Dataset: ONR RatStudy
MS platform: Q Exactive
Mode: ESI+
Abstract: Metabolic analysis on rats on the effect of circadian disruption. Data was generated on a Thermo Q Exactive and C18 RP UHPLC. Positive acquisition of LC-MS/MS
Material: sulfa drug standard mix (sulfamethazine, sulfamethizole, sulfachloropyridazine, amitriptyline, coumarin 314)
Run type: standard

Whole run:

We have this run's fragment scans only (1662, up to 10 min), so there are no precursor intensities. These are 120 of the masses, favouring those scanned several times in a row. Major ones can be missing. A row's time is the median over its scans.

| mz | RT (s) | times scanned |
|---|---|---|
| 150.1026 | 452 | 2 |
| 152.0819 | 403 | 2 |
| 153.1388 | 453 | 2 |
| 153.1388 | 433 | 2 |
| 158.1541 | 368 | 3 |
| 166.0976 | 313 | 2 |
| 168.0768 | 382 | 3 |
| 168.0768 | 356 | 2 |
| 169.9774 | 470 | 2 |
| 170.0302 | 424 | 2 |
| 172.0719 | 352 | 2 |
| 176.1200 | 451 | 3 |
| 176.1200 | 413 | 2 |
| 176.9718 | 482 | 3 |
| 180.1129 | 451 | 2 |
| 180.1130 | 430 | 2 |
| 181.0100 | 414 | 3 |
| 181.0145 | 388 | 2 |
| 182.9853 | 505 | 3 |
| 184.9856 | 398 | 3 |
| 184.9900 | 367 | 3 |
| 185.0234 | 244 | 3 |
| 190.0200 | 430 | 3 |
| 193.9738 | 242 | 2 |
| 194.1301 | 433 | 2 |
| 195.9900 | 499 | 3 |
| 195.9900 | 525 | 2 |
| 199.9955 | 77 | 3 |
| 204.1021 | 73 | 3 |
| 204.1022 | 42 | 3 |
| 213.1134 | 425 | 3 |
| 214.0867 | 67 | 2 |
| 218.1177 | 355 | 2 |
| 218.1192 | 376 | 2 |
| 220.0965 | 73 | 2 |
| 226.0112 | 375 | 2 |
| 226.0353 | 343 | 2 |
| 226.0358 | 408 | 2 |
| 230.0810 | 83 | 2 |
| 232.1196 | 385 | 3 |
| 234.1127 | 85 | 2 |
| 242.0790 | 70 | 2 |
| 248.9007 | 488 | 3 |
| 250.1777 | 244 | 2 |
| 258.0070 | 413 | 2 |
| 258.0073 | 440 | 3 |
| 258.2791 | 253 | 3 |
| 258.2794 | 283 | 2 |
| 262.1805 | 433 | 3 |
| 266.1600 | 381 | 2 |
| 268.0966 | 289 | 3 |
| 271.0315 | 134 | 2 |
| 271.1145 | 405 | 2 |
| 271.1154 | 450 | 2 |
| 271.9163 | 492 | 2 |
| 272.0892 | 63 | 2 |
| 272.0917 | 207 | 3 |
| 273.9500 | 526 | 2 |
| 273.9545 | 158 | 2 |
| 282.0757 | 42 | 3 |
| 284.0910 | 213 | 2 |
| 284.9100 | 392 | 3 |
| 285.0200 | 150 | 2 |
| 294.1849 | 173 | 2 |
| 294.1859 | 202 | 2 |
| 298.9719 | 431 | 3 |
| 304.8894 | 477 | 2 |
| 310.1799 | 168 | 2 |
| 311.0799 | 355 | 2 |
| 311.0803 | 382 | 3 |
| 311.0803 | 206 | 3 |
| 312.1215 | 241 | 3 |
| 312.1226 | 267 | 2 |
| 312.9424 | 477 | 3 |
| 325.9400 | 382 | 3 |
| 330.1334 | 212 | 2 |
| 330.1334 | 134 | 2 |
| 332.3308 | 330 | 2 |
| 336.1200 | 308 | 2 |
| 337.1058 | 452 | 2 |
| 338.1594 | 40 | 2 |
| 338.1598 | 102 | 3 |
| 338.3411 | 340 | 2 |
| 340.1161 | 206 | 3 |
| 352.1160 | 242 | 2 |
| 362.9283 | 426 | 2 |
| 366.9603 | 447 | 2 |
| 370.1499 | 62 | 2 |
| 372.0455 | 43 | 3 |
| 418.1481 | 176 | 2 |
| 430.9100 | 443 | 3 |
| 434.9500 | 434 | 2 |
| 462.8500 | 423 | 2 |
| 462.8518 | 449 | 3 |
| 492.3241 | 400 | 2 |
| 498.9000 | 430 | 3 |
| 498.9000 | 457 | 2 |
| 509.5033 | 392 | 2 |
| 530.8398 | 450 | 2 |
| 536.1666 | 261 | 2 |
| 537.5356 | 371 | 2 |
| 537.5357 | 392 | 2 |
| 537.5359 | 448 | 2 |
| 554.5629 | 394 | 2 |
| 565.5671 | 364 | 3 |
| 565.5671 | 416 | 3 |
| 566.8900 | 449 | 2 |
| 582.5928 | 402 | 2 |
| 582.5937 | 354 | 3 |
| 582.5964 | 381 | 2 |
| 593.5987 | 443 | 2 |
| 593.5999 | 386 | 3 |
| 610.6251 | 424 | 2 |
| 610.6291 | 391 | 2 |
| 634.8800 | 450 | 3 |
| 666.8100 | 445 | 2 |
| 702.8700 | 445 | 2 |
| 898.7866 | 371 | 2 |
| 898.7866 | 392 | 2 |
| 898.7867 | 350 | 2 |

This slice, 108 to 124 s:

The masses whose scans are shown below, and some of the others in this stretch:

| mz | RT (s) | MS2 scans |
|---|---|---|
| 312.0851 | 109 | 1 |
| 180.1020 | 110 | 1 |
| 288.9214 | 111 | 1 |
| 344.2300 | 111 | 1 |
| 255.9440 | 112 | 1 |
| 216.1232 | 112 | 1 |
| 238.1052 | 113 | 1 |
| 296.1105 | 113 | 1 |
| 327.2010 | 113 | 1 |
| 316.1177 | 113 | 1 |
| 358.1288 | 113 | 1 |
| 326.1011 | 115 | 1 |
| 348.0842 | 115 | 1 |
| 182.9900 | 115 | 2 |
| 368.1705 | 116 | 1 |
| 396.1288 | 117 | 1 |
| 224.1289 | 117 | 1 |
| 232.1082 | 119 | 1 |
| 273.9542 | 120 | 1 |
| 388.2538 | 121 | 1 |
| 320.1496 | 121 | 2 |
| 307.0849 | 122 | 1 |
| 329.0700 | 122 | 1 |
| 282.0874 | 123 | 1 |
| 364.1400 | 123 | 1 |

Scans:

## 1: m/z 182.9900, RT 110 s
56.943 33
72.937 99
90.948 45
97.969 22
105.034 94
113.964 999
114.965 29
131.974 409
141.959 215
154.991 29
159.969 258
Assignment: Reads as inorganic or metal-containing ion.

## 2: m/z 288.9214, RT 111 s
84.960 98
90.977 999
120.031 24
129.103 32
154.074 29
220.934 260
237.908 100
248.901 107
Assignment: Reads as inorganic or metal-containing ion.

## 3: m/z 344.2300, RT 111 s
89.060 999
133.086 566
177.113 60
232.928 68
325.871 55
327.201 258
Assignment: [M+NH4]+ of C14H30O8; best candidate, uncertain: heptaethylene glycol, OCCOCCOCCOCCOCCOCCOCCO.
Possible structures for C14H30O8 [M+NH4]+ (probability):
  0.69 heptaethylene glycol, OCCOCCOCCOCCOCCOCCOCCO
  0.31 other
Peak assignments:
  327.201: C14H31O8+ (loss of NH3)
  177.113: C8H17O4+
  133.086: C6H13O3+
  89.060: C4H9O2+

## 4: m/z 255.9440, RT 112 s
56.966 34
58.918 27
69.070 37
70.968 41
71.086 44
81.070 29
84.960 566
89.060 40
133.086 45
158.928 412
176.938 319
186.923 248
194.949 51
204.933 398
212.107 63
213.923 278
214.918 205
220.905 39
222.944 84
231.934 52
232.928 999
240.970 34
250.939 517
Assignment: Reads as inorganic or metal-containing ion.

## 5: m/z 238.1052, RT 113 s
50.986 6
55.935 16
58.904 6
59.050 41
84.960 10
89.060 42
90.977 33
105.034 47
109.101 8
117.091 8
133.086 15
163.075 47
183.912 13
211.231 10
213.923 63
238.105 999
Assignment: Likely formula C10H17NO4 ([M+Na]+, ion C10H17NNaO4+). Another ion of the same compound would help confirm this.
Peak assignments:
  238.105: C10H17NNaO4+ (precursor)
  163.075: C10H11O2+
  133.086: C6H13O3+
  117.091: C6H13O2+
  109.101: C8H13+
  105.034: C7H5O+
  89.060: C4H9O2+
  59.050: C3H7O+

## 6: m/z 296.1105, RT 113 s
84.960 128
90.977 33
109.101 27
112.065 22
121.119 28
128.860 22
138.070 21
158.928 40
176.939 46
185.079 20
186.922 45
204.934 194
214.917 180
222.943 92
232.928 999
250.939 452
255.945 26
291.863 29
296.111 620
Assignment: Reads as inorganic or metal-containing ion.

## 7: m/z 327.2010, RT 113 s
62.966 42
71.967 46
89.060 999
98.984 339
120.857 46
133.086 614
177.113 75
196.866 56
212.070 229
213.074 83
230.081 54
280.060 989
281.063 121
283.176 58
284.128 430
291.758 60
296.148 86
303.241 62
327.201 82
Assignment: Comes out with scan 3, and the two masses fit one molecule, C14H30O8, as [M+NH4]+ there and [M+H]+ here. [M+H]+ of C14H30O8, probably heptaethylene glycol, OCCOCCOCCOCCOCCOCCOCCO. Much of the strong signal is not assigned to this ion.

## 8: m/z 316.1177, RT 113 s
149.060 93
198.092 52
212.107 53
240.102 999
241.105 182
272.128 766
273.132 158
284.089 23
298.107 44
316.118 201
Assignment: Tentative composition C17H18NO5+.
Peak assignments:
  316.118: C17H18NO5+ (precursor)
  298.107: C17H16NO4+ (loss of H2O)
  272.128: C16H18NO3+ (loss of CO2)
  240.102: C15H14NO2+ (loss of C2H4O3)
  212.107: C14H14NO+
  198.092: C13H12NO+
  149.060: C9H9O2+

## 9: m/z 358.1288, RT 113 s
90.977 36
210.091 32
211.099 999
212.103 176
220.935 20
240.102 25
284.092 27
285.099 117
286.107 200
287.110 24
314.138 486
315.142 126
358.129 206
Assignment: Losses from the precursor: CO2 to 314.138. Ranked ion formulas (unconfirmed): C19H20NO6+ 0.83. The first would be C19H19NO6 as [M+H]+. If C19H20NO6+: assigned product ions: 314.138 C18H20NO4+, 286.107 C16H16NO4+.

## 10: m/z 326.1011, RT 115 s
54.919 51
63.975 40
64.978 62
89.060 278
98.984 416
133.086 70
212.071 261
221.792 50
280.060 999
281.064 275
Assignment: Losses from the precursor: C2H6O to 280.060. By mass alone: 89.060 C4H9O2+. Possible markers: 89.060 (polyethylene glycol unit). Ranked ion formulas (unconfirmed): C16H17NNaO5+ 0.11.

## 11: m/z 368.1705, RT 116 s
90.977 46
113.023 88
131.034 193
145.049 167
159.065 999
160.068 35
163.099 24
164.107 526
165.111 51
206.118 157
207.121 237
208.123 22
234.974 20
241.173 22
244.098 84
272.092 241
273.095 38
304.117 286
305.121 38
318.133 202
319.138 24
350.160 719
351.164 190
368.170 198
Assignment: Likely formula C18H25NO7 ([M+H]+, ion C18H26NO7+).
Peak assignments:
  368.170: C18H26NO7+ (precursor)
  350.160: C18H24NO6+ (loss of H2O)
  318.133: C17H20NO5+
  304.117: C16H18NO5+
  272.092: C15H14NO4+
  207.121: C9H19O5+
  206.118: C12H16NO2+
  164.107: C10H14NO+
  159.065: C7H11O4+
  145.049: C6H9O4+
  131.034: C5H7O4+
  113.023: C5H5O3+

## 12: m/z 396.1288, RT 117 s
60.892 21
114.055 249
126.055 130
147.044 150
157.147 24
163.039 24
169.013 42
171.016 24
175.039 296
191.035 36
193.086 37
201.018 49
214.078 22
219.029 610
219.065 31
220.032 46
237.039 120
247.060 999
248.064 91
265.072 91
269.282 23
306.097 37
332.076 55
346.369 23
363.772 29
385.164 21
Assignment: Ranked ion formulas (unconfirmed): C18H22NO9+ 0.59. If C18H22NO9+: peaks explained: 332.076 C16H14NO7+, 265.072 C13H13O6+, 247.060 C13H11O5+, 237.039 C11H9O6+, 219.029 C11H7O5+, 175.039 C10H7O3+, 169.013 C7H5O5+, 147.044 C9H7O2+.

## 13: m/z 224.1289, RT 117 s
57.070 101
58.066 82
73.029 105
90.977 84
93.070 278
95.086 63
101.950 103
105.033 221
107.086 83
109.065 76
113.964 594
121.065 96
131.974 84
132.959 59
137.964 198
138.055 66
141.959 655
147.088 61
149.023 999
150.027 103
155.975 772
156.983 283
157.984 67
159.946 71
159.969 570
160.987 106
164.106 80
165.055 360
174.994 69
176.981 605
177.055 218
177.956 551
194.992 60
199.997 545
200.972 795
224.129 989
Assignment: Tentative composition C12H18NO3+. The call may need more than this one scan. Much of the strong signal is not assigned to this ion.

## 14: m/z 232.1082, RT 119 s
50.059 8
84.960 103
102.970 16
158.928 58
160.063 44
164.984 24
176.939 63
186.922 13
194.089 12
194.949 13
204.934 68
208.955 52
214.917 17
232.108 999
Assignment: Reads as inorganic or metal-containing ion.

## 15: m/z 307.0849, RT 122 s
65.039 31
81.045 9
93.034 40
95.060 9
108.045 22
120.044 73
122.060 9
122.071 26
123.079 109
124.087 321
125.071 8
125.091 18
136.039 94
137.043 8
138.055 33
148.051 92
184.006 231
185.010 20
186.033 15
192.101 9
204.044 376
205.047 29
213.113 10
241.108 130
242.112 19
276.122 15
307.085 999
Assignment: [M+H]+ of C13H14N4O3S, probably Cc1cc(C)nc(NS(=O)(=O)c2ccc(NC=O)cc2)n1.
Possible structures for C13H14N4O3S [M+H]+ (probability):
  0.73 Cc1cc(C)nc(NS(=O)(=O)c2ccc(NC=O)cc2)n1
  0.27 other
Peak assignments:
  307.085: C13H15N4O3S+ (precursor)
  241.108: C13H13N4O+ (loss of H2O2S)
  204.044: C6H10N3O3S+
  186.033: C6H8N3O2S+ (piece *S(=O)(=O)Nc1nc(C)cc(C)n1)
  184.006: C7H6NO3S+ (piece *S(=O)(=O)c1ccc(NC=O)cc1)
  148.051: C7H6N3O+
  138.055: C7H8NO2+
  136.039: C7H6NO2+
  124.087: C6H10N3+ (piece *Nc1nc(C)cc(C)n1)
  122.071: C6H8N3+ (piece *Nc1nc(C)cc(C)n1)
  120.044: C7H6NO+ (piece *c1ccc(NC=O)cc1)
  108.045: C6H6NO+
  93.034: C6H5O+
  65.039: C5H5+

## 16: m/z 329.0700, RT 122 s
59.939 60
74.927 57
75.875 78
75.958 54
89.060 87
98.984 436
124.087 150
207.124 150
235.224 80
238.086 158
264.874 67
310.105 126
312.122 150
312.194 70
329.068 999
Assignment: Ion formula C13H14N4NaO3S+; adduct and structure open. Another ion of the same compound would help confirm this.

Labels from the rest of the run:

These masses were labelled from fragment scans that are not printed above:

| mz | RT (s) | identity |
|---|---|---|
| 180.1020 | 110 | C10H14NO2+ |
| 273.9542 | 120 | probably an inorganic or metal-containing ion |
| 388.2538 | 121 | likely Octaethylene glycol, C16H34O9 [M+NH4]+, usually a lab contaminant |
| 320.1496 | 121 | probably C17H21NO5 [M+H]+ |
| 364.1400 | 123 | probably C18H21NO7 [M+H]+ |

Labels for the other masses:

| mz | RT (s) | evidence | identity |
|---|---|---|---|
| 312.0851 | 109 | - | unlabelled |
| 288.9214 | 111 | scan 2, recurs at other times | probably an inorganic or metal-containing ion (perhaps background, or a peak's tail) |
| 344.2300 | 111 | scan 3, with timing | probably [M+NH4]+ of the molecule that gives 327.2010 (likely heptaethylene glycol), usually a lab contaminant |
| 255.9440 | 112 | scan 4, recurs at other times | probably an inorganic or metal-containing ion (perhaps background, or a peak's tail) |
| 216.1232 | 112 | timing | probably [M+H]+ of the molecule that gives 238.1052 (C10H17NO4) |
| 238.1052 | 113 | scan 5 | probably C10H17NO4 [M+Na]+ |
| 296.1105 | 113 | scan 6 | probably an inorganic or metal-containing ion |
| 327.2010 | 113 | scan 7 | likely heptaethylene glycol, C14H30O8 [M+H]+ (the spectrum may be mixed), usually a lab contaminant |
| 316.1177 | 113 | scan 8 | tentatively C17H18NO5+ |
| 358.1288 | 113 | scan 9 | unlabelled |
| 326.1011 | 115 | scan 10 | unlabelled |
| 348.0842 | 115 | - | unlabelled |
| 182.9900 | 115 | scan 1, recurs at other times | probably an inorganic or metal-containing ion (perhaps background, or a peak's tail) |
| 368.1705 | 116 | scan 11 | probably C18H25NO7 [M+H]+ |
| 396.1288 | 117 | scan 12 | unlabelled |
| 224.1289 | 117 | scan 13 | tentatively C12H18NO3+ (the spectrum may be mixed) |
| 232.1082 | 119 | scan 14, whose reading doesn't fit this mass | unlabelled |
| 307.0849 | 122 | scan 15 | likely Cc1cc(C)nc(NS(=O)(=O)c2ccc(NC=O)cc2)n1, C13H14N4O3S [M+H]+ |
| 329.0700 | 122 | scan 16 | probably C13H14N4NaO3S+ |
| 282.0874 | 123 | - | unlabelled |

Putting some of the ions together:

- At 113 s, 2 masses probably come from one molecule, C10H17NO4: 238.1052 [M+Na]+ and 216.1232 [M+H]+.
- At 113 s, 2 masses probably come from one molecule, likely heptaethylene glycol (C14H30O8), usually a lab contaminant: 327.2010 [M+H]+ and 344.2300 [M+NH4]+.